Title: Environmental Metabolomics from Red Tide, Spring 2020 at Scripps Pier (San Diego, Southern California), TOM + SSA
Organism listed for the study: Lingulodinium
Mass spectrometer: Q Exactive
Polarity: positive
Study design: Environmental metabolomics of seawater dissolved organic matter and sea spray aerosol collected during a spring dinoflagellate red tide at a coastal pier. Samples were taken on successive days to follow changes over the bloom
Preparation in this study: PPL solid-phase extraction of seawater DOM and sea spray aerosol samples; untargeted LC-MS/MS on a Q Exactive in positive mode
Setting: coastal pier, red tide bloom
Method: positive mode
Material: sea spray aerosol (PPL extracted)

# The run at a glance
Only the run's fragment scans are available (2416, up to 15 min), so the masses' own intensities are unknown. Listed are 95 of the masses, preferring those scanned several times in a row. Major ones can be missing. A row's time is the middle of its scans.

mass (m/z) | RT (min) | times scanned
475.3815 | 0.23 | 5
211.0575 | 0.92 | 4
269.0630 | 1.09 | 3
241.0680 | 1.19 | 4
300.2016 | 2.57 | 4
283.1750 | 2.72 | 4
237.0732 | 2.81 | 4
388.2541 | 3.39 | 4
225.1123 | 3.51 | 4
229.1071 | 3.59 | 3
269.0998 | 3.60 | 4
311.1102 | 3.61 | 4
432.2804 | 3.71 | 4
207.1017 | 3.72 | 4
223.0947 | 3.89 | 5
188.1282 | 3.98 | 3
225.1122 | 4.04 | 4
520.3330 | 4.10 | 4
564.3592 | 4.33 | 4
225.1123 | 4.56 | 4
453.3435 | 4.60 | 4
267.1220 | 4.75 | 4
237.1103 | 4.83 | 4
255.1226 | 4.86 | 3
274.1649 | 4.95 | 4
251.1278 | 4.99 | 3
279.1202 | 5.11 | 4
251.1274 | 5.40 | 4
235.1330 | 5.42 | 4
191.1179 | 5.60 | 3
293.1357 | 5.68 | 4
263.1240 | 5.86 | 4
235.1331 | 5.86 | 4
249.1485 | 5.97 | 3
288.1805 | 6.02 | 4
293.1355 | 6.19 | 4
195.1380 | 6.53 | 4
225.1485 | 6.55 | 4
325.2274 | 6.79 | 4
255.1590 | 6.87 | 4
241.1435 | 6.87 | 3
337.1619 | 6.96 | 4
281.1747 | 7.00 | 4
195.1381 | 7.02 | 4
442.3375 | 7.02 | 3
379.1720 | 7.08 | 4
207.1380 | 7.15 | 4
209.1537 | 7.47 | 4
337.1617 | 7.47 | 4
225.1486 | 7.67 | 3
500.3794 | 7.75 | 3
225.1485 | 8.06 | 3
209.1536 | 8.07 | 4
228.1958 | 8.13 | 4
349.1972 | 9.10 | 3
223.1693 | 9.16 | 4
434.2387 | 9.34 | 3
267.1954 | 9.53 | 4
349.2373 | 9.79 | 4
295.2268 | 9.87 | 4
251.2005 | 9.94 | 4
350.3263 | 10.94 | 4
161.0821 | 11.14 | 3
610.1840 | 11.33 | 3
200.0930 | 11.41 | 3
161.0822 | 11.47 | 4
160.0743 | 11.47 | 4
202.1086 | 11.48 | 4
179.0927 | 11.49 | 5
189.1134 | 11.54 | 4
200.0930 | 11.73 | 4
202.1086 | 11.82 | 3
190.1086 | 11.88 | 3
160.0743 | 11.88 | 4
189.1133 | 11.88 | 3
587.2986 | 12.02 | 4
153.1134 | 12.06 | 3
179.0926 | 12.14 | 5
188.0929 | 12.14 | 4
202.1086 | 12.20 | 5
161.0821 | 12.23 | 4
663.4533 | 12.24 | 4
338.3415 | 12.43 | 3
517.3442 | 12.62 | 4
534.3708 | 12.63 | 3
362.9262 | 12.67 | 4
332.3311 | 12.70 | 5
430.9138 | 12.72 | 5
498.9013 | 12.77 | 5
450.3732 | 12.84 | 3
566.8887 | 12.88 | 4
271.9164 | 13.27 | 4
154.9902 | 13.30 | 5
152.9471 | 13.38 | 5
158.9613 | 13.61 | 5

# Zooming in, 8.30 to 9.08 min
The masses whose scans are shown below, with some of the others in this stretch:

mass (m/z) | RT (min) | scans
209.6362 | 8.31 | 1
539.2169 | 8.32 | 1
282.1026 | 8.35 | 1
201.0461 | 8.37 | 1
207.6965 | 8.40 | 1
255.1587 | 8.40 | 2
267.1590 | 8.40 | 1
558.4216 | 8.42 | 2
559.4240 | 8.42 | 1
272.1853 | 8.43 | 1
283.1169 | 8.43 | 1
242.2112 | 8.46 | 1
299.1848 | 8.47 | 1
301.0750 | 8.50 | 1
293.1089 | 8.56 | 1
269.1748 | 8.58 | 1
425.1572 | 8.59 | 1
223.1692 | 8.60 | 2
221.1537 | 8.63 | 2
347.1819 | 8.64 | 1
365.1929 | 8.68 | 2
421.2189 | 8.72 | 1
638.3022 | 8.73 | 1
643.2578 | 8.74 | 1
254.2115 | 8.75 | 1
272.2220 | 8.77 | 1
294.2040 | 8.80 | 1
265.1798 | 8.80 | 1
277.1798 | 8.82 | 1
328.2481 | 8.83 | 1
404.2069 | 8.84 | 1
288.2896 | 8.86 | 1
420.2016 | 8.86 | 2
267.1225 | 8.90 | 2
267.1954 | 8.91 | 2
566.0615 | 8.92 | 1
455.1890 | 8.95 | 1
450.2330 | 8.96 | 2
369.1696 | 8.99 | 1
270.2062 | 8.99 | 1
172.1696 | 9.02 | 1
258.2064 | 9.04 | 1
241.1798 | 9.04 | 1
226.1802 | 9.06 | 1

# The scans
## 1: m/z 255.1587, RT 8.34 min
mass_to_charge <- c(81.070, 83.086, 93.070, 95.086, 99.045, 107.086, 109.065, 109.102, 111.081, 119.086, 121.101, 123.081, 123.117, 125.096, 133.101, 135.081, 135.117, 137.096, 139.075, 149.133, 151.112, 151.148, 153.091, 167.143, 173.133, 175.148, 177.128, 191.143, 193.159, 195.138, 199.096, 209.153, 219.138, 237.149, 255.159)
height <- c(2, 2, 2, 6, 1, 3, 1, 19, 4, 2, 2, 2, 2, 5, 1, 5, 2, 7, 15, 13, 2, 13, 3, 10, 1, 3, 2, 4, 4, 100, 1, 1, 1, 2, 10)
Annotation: The ion is C14H23O4+. (p = 0.99).
Assigned peaks:
95.086 = C7H11+
109.102 = C8H13+
111.081 = C7H11O+
125.096 = C8H13O+
137.096 = C9H13O+
139.075 = C8H11O2+
149.133 = C11H17+
151.148 = C11H19+
167.143 = C11H19O+
191.143 = C13H19O+
195.138 = C12H19O2+
255.159 = C14H23O4+ precursor

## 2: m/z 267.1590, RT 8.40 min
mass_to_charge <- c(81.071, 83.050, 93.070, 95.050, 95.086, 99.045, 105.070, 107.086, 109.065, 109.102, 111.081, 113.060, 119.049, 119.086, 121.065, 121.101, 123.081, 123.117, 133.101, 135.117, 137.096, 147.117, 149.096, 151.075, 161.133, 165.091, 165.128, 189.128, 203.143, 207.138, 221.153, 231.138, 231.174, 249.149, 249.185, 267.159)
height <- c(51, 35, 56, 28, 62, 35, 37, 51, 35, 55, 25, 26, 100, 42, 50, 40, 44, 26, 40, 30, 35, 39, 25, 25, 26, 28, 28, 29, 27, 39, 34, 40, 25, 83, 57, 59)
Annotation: The ion is C15H23O4+. (p = 1.00).
Assigned peaks:
81.071 = C6H9+
83.050 = C5H7O+
93.070 = C7H9+
95.050 = C6H7O+
95.086 = C7H11+
99.045 = C5H7O2+
105.070 = C8H9+
107.086 = C8H11+
109.065 = C7H9O+
109.102 = C8H13+
111.081 = C7H11O+
113.060 = C6H9O2+
119.049 = C8H7O+
119.086 = C9H11+
121.065 = C8H9O+
123.117 = C9H15+
133.101 = C10H13+
135.117 = C10H15+
137.096 = C9H13O+
147.117 = C11H15+
149.096 = C10H13O+
151.075 = C9H11O2+
161.133 = C12H17+
165.091 = C10H13O2+
165.128 = C11H17O+
189.128 = C13H17O+
203.143 = C14H19O+
207.138 = C13H19O2+
221.153 = C14H21O2+
231.138 = C15H19O2+
249.149 = C15H21O3+
267.159 = C15H23O4+ precursor

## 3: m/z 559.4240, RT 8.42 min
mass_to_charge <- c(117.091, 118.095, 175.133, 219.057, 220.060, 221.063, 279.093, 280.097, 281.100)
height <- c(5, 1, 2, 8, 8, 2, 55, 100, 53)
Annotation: Tentative composition C27H60NO10+. The selected precursor is its M+1 isotope peak.

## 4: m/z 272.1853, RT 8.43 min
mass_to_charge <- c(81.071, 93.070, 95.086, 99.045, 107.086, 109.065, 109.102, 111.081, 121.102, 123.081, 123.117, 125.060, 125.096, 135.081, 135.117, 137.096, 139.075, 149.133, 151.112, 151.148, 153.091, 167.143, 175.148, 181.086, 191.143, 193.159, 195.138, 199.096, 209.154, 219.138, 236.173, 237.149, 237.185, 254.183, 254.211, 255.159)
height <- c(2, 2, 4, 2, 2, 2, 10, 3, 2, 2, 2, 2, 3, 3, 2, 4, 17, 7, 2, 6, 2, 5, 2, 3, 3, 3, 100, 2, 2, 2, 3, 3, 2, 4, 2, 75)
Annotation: The ion is C14H26NO4+. (p = 1.00).
Assigned peaks:
95.086 = C7H11+
109.102 = C8H13+
137.096 = C9H13O+
139.075 = C8H11O2+
149.133 = C11H17+
151.148 = C11H19+
167.143 = C11H19O+
195.138 = C12H19O2+
255.159 = C14H23O4+

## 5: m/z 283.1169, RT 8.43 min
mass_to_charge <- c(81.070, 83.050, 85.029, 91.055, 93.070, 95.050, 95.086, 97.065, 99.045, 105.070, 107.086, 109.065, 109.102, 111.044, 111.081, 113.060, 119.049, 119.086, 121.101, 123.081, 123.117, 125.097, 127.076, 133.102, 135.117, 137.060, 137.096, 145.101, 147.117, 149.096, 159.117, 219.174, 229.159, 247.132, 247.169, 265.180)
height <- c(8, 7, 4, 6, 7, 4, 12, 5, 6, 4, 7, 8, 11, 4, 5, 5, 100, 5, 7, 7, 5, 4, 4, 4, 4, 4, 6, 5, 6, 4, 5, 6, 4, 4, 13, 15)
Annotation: The ion is C14H19O6+. (p = 1.00).
Assigned peaks:
81.070 = C6H9+
83.050 = C5H7O+
91.055 = C7H7+
93.070 = C7H9+
95.050 = C6H7O+
95.086 = C7H11+
97.065 = C6H9O+
99.045 = C5H7O2+
107.086 = C8H11+
109.065 = C7H9O+
109.102 = C8H13+
111.044 = C6H7O2+
111.081 = C7H11O+
113.060 = C6H9O2+
119.049 = C8H7O+
119.086 = C9H11+
123.117 = C9H15+
127.076 = C7H11O2+
135.117 = C10H15+
137.060 = C8H9O2+
137.096 = C9H13O+
145.101 = C11H13+
147.117 = C11H15+
159.117 = C12H15+

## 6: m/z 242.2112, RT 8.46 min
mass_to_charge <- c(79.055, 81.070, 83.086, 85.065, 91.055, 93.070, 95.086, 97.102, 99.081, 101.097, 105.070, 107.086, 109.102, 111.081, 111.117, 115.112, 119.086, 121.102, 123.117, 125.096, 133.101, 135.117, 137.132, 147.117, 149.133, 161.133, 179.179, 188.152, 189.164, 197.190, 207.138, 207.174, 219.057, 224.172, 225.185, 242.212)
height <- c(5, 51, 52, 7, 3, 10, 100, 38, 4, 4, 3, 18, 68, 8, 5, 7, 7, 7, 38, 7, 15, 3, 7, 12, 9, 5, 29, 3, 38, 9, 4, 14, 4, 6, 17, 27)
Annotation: The ion is C14H28NO2+. (p = 1.00).
Assigned peaks:
79.055 = C6H7+
81.070 = C6H9+
83.086 = C6H11+
85.065 = C5H9O+
93.070 = C7H9+
95.086 = C7H11+
97.102 = C7H13+
99.081 = C6H11O+
107.086 = C8H11+
109.102 = C8H13+
111.081 = C7H11O+
111.117 = C8H15+
115.112 = C7H15O+
119.086 = C9H11+
123.117 = C9H15+
125.096 = C8H13O+
133.101 = C10H13+
137.132 = C10H17+
147.117 = C11H15+
149.133 = C11H17+
161.133 = C12H17+
179.179 = C13H23+
189.164 = C14H21+
197.190 = C13H25O+
207.174 = C14H23O+
225.185 = C14H25O2+
242.212 = C14H28NO2+ precursor

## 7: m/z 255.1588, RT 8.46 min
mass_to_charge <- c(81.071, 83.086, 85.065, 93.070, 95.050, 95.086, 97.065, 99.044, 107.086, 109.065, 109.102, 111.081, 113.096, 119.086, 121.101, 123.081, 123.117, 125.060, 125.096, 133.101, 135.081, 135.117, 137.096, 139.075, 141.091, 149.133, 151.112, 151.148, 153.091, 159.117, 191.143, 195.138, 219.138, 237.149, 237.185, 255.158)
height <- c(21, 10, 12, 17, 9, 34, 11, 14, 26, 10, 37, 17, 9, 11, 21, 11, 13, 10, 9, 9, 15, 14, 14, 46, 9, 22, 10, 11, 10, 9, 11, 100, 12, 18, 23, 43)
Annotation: The ion is C14H23O4+. (p = 0.99).
Assigned peaks:
81.071 = C6H9+
83.086 = C6H11+
85.065 = C5H9O+
93.070 = C7H9+
95.050 = C6H7O+
95.086 = C7H11+
97.065 = C6H9O+
99.044 = C5H7O2+
107.086 = C8H11+
109.065 = C7H9O+
109.102 = C8H13+
111.081 = C7H11O+
113.096 = C7H13O+
119.086 = C9H11+
123.117 = C9H15+
125.060 = C7H9O2+
125.096 = C8H13O+
133.101 = C10H13+
135.117 = C10H15+
137.096 = C9H13O+
139.075 = C8H11O2+
141.091 = C8H13O2+
149.133 = C11H17+
151.112 = C10H15O+
151.148 = C11H19+
153.091 = C9H13O2+
159.117 = C12H15+
191.143 = C13H19O+
195.138 = C12H19O2+
219.138 = C14H19O2+
237.149 = C14H21O3+
255.158 = C14H23O4+ precursor

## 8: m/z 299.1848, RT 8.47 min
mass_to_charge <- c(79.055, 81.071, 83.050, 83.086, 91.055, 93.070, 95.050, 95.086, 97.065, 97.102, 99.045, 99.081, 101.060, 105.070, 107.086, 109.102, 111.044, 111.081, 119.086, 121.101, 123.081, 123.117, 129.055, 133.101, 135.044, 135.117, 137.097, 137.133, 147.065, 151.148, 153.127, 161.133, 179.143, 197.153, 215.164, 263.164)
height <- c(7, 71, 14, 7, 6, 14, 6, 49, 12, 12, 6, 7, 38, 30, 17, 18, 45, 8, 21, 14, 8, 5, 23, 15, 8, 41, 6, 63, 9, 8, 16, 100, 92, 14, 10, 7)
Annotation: The ion is C16H27O5+. (p = 0.99).
Assigned peaks:
79.055 = C6H7+
81.071 = C6H9+
83.050 = C5H7O+
83.086 = C6H11+
91.055 = C7H7+
93.070 = C7H9+
95.050 = C6H7O+
95.086 = C7H11+
97.065 = C6H9O+
97.102 = C7H13+
99.045 = C5H7O2+
99.081 = C6H11O+
101.060 = C5H9O2+
105.070 = C8H9+
107.086 = C8H11+
109.102 = C8H13+
111.044 = C6H7O2+
111.081 = C7H11O+
119.086 = C9H11+
123.117 = C9H15+
129.055 = C6H9O3+
133.101 = C10H13+
135.044 = C8H7O2+
135.117 = C10H15+
137.097 = C9H13O+
137.133 = C10H17+
147.065 = C6H11O4+
151.148 = C11H19+
153.127 = C10H17O+
161.133 = C12H17+
179.143 = C12H19O+
197.153 = C12H21O2+
215.164 = C12H23O3+
263.164 = C16H23O3+

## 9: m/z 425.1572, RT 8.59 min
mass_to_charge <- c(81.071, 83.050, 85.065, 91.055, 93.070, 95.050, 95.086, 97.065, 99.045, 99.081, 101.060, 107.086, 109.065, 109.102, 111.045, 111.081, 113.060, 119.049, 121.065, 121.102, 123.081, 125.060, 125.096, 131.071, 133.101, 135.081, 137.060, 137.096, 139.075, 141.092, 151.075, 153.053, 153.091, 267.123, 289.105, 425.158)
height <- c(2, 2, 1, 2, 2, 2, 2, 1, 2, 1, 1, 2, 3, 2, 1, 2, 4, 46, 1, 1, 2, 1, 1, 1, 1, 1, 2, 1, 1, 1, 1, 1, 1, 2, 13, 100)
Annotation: C22H26NaO7+; most likely C22H26O7 as [M+Na]+. No structure assigned. (p = 0.94).
Assigned peaks:
91.055 = C7H7+
95.050 = C6H7O+
95.086 = C7H11+
99.045 = C5H7O2+
109.065 = C7H9O+
113.060 = C6H9O2+
119.049 = C8H7O+
137.060 = C8H9O2+
289.105 = C14H18NaO5+
425.158 = C22H26NaO7+ precursor

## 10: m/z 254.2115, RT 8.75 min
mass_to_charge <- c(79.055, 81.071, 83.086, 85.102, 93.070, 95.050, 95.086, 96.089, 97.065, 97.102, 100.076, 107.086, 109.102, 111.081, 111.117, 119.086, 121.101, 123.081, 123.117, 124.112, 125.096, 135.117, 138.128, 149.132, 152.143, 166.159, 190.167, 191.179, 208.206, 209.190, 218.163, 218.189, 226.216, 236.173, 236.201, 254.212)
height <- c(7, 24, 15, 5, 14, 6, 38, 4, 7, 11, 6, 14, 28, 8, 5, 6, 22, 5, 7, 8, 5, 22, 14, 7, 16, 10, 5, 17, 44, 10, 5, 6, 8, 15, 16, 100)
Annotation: The ion is C15H28NO2+. (p = 0.99).
Assigned peaks:
79.055 = C6H7+
81.071 = C6H9+
83.086 = C6H11+
85.102 = C6H13+
93.070 = C7H9+
95.050 = C6H7O+
95.086 = C7H11+
97.065 = C6H9O+
97.102 = C7H13+
100.076 = C5H10NO+
107.086 = C8H11+
109.102 = C8H13+
111.081 = C7H11O+
111.117 = C8H15+
119.086 = C9H11+
123.117 = C9H15+
124.112 = C8H14N+
125.096 = C8H13O+
135.117 = C10H15+
138.128 = C9H16N+
149.132 = C11H17+
152.143 = C10H18N+
166.159 = C11H20N+
191.179 = C14H23+
208.206 = C14H26N+
209.190 = C14H25O+
226.216 = C14H28NO+
236.201 = C15H26NO+
254.212 = C15H28NO2+ precursor

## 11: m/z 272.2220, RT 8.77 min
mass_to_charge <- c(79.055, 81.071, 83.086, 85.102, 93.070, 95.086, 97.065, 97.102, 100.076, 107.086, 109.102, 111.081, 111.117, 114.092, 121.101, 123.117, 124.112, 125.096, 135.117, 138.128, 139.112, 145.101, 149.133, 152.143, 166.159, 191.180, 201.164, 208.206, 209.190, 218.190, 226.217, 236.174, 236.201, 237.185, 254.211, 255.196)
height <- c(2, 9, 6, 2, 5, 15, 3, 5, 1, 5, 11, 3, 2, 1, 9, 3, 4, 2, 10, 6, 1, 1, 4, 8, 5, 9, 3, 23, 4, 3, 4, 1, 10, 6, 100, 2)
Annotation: C15H30NO3+; most likely C15H29NO3 as [M+H]+. No structure assigned. (p = 0.98).
Chance of each structure for C15H29NO3 [M+H]+:
15-amino-15-oxopentadecanoic acid, NC(=O)CCCCCCCCCCCCCC(=O)O (in silico) (0.16)
none of these (0.84)
Assigned peaks:
81.071 = C6H9+
83.086 = C6H11+
93.070 = C7H9+
95.086 = C7H11+
97.102 = C7H13+
107.086 = C8H11+
109.102 = C8H13+
135.117 = C10H15+
138.128 = C9H16N+
152.143 = C10H18N+
166.159 = C11H20N+
191.180 = C14H23+
208.206 = C14H26N+
209.190 = C14H25O+
226.217 = C14H28NO+
236.201 = C15H26NO+
237.185 = C15H25O2+
254.211 = C15H28NO2+

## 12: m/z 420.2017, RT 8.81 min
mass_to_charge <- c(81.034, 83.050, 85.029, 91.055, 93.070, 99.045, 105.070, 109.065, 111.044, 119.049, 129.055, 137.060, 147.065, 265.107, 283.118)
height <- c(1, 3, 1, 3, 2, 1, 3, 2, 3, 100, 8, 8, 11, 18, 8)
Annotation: The ion is C22H30NO7+. (p = 0.99).
Assigned peaks:
119.049 = C8H7O+
129.055 = C6H9O3+
137.060 = C8H9O2+
147.065 = C6H11O4+
265.107 = C14H17O5+
283.118 = C14H19O6+

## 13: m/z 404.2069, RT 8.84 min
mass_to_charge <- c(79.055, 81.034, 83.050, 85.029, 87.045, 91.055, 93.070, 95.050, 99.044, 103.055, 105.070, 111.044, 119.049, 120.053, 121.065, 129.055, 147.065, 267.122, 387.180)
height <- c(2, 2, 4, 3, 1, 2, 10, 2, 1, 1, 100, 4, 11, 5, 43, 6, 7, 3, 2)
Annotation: C22H30NO6+; most likely C22H26O6 as [M+NH4]+. No structure assigned. (p = 0.97).
Chance of each structure for C22H26O6 [M+NH4]+:
Cc1ccc(C2OC3COC(c4ccc(C)cc4)OC3C(C(O)CO)O2)cc1 (0.47)
Cc1ccc(C2OCC(C(O)C(O)C3COC(c4ccc(C)cc4)O3)O2)cc1 (0.09)
Cc1ccccc1C1OC2COC(c3ccccc3C)OC2C(C(O)CO)O1 (0.04)
Cc1ccc(C2OCC(C3OC(c4ccc(C)cc4)OC3C(O)CO)O2)cc1 (0.03)
none of these (0.37)
Assigned peaks:
93.070 = C7H9+
105.070 = C8H9+
111.044 = C6H7O2+
119.049 = C8H7O+
121.065 = C8H9O+
129.055 = C6H9O3+
147.065 = C6H11O4+

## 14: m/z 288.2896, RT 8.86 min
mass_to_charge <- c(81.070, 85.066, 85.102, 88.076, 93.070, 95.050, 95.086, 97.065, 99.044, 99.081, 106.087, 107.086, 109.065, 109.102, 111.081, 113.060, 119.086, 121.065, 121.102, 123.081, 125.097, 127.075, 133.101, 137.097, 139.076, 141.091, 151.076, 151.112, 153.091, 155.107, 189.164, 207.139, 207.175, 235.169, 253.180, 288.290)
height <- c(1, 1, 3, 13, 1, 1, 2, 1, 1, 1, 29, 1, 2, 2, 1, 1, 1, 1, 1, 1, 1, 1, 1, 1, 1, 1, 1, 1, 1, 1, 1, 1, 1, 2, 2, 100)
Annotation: The ion is C17H38NO2+. (p = 0.99).
Assigned peaks:
81.070 = C6H9+
85.102 = C6H13+
95.086 = C7H11+
99.081 = C6H11O+
109.102 = C8H13+
288.290 = C17H38NO2+ precursor

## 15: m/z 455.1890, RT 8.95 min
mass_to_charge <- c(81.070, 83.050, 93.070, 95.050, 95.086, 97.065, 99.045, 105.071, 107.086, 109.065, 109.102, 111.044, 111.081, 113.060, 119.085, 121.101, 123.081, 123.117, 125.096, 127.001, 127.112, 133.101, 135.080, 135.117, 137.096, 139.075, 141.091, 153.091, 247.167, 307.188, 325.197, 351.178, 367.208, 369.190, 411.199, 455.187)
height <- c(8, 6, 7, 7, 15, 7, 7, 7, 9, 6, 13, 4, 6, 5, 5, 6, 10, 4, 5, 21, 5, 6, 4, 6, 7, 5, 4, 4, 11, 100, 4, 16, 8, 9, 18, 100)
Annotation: Formula candidates: C20H32NaO10+, score 0.32. Neutral losses: CO2 to 411.199. Low-mass fragments fit 137.096 C9H13O+, 135.117 C10H15+, 133.101 C10H13+, 119.085 C9H11+, 113.060 C6H9O2+, 111.081 C7H11O+, 109.102 C8H13+, 109.065 C7H9O+, 107.086 C8H11+, 105.071 C8H9+, 99.045 C5H7O2+, 97.065 C6H9O+, 95.086 C7H11+, 95.050 C6H7O+, 93.070 C7H9+, 83.050 C5H7O+, 81.070 C6H9+.

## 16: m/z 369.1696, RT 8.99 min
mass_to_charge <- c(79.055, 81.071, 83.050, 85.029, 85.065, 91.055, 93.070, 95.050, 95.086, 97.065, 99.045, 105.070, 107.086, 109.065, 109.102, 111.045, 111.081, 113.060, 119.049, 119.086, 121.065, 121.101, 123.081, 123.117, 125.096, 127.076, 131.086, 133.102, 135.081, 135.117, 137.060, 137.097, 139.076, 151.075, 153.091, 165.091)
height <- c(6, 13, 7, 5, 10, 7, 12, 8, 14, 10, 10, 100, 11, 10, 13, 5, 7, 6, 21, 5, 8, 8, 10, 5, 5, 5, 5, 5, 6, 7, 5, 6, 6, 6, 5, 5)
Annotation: Tentative composition C22H25O5+. (p = 0.76).
Assigned peaks:
79.055 = C6H7+
81.071 = C6H9+
83.050 = C5H7O+
85.029 = C4H5O2+
85.065 = C5H9O+
91.055 = C7H7+
93.070 = C7H9+
95.050 = C6H7O+
95.086 = C7H11+
97.065 = C6H9O+
99.045 = C5H7O2+
105.070 = C8H9+
107.086 = C8H11+
109.065 = C7H9O+
109.102 = C8H13+
111.045 = C6H7O2+
111.081 = C7H11O+
113.060 = C6H9O2+
119.049 = C8H7O+
119.086 = C9H11+
121.065 = C8H9O+
123.117 = C9H15+
125.096 = C8H13O+
127.076 = C7H11O2+
131.086 = C10H11+
133.102 = C10H13+
135.117 = C10H15+
137.060 = C8H9O2+
137.097 = C9H13O+
139.076 = C8H11O2+
151.075 = C9H11O2+
153.091 = C9H13O2+
165.091 = C10H13O2+

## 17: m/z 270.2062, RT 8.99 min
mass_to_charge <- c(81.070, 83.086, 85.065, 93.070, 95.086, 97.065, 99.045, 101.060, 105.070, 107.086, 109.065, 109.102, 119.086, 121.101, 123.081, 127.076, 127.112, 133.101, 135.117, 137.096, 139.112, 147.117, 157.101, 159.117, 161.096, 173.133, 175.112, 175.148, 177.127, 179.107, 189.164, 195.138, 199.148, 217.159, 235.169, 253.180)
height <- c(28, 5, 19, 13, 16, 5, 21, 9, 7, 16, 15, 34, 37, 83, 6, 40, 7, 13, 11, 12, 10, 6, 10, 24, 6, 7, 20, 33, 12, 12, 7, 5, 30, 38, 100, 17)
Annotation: C15H28NO3+; most likely C15H24O3 as [M+NH4]+. No structure assigned. (p = 0.98).
Assigned peaks:
81.070 = C6H9+
83.086 = C6H11+
85.065 = C5H9O+
93.070 = C7H9+
95.086 = C7H11+
97.065 = C6H9O+
99.045 = C5H7O2+
101.060 = C5H9O2+
105.070 = C8H9+
107.086 = C8H11+
109.065 = C7H9O+
109.102 = C8H13+
119.086 = C9H11+
127.076 = C7H11O2+
127.112 = C8H15O+
133.101 = C10H13+
135.117 = C10H15+
137.096 = C9H13O+
139.112 = C9H15O+
147.117 = C11H15+
157.101 = C12H13+
159.117 = C12H15+
173.133 = C13H17+
175.112 = C12H15O+
175.148 = C13H19+
177.127 = C12H17O+
189.164 = C14H21+
195.138 = C12H19O2+
199.148 = C15H19+
217.159 = C15H21O+
235.169 = C15H23O2+
253.180 = C15H25O3+

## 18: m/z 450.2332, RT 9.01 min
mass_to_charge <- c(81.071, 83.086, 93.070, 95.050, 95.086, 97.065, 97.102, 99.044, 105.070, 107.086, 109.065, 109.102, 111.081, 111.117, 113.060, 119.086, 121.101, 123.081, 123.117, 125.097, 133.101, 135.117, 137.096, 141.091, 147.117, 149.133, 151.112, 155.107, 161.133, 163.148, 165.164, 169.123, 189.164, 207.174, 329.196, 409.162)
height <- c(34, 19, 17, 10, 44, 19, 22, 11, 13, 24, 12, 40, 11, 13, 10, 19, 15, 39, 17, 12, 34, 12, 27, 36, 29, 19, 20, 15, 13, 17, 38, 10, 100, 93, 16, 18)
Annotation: Tentative composition C20H36NO10+. (p = 0.65).
Assigned peaks:
81.071 = C6H9+
83.086 = C6H11+
93.070 = C7H9+
95.050 = C6H7O+
95.086 = C7H11+
97.065 = C6H9O+
97.102 = C7H13+
99.044 = C5H7O2+
105.070 = C8H9+
107.086 = C8H11+
109.065 = C7H9O+
109.102 = C8H13+
111.081 = C7H11O+
111.117 = C8H15+
113.060 = C6H9O2+
119.086 = C9H11+
123.117 = C9H15+
125.097 = C8H13O+
133.101 = C10H13+
135.117 = C10H15+
137.096 = C9H13O+
141.091 = C8H13O2+
147.117 = C11H15+
149.133 = C11H17+
151.112 = C10H15O+
155.107 = C9H15O2+
161.133 = C12H17+
163.148 = C12H19+
165.164 = C12H21+
169.123 = C10H17O2+
189.164 = C14H21+
207.174 = C14H23O+
329.196 = C17H29O6+

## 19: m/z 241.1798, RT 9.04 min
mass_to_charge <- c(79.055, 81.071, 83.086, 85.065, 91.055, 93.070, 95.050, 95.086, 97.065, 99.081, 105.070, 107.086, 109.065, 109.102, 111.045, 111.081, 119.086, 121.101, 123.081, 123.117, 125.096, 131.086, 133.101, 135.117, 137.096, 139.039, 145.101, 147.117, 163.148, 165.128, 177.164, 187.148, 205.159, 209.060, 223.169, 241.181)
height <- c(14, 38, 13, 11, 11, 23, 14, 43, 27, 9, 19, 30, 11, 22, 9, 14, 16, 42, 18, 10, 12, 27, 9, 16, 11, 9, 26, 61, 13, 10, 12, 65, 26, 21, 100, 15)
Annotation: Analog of FA 18:2;O; mass difference -56.0626, -C4H8. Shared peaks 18, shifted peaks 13. Formula C14H24O3, [M+H]+. The scaffold is a hypothesis.
Assigned peaks:
79.055 = C6H7+
81.071 = C6H9+
83.086 = C6H11+
91.055 = C7H7+
93.070 = C7H9+
95.050 = C6H7O+
95.086 = C7H11+
97.065 = C6H9O+
99.081 = C6H11O+
105.070 = C8H9+
107.086 = C8H11+
109.065 = C7H9O+
109.102 = C8H13+
111.081 = C7H11O+
119.086 = C9H11+
123.117 = C9H15+
125.096 = C8H13O+
131.086 = C10H11+
135.117 = C10H15+
145.101 = C11H13+
147.117 = C11H15+
163.148 = C12H19+
165.128 = C11H17O+
177.164 = C13H21+
187.148 = C14H19+
205.159 = C14H21O+
223.169 = C14H23O2+
241.181 = C14H25O3+ precursor

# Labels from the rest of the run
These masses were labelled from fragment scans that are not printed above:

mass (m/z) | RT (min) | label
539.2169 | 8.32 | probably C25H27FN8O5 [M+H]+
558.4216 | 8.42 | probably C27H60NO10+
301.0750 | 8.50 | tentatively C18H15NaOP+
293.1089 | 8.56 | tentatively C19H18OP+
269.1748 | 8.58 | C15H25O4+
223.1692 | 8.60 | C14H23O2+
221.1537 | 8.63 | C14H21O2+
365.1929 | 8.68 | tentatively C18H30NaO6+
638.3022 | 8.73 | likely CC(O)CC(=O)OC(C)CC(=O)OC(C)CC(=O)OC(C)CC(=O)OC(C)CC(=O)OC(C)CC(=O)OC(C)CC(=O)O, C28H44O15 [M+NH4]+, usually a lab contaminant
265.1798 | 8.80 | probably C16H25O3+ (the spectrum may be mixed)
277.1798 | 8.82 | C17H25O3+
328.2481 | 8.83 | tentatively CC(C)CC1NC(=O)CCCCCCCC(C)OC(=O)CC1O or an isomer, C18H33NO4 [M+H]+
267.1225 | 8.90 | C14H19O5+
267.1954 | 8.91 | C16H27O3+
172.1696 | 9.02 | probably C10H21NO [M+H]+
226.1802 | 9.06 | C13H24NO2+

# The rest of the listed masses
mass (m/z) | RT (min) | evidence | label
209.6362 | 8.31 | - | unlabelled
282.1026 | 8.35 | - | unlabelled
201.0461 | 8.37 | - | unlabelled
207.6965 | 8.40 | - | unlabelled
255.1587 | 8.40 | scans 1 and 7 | C14H23O4+
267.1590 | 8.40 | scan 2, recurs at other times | C15H23O4+ (perhaps background, or a peak's tail)
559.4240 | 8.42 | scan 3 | perhaps an isotope peak of C27H60NO10+
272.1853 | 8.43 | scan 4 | C14H26NO4+
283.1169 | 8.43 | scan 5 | C14H19O6+
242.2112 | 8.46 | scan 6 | C14H28NO2+
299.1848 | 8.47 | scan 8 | C16H27O5+
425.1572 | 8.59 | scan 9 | probably C22H26O7 [M+Na]+
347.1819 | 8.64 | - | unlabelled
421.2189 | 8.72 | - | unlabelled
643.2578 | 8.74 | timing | probably [M+Na]+ of the molecule that gives 638.3022 (C28H44O15), usually a lab contaminant
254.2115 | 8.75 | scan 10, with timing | probably [M+H-H2O]+ of the molecule that gives 272.2220 (C15H29NO3)
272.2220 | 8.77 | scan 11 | probably C15H29NO3 [M+H]+
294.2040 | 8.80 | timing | probably [M+Na]+ of the molecule that gives 272.2220 (C15H29NO3)
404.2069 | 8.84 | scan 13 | probably C22H26O6 [M+NH4]+
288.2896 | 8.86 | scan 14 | C17H38NO2+
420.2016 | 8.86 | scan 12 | C22H30NO7+
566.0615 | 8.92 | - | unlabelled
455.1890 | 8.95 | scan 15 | unlabelled
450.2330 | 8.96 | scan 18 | tentatively C20H36NO10+
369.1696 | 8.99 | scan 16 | tentatively C22H25O5+
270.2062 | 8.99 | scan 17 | probably C15H24O3 [M+NH4]+
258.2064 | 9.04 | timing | probably [M+NH4]+ of the molecule that gives 241.1798 (C14H24O3)
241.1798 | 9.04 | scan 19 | probably C14H24O3 [M+H]+

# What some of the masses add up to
- At 8.73 min, 2 masses probably come from one molecule, likely CC(O)CC(=O)OC(C)CC(=O)OC(C)CC(=O)OC(C)CC(=O)OC(C)CC(=O)OC(C)CC(=O)OC(C)CC(=O)O (C28H44O15), usually a lab contaminant: 638.3022 [M+NH4]+ and 643.2578 [M+Na]+.
- At 8.77 min, 3 masses probably come from one molecule, C15H29NO3: 272.2220 [M+H]+, 294.2040 [M+Na]+ and 254.2115 [M+H-H2O]+.
- At 9.04 min, 2 masses probably come from one molecule, C14H24O3: 241.1798 [M+H]+ and 258.2064 [M+NH4]+.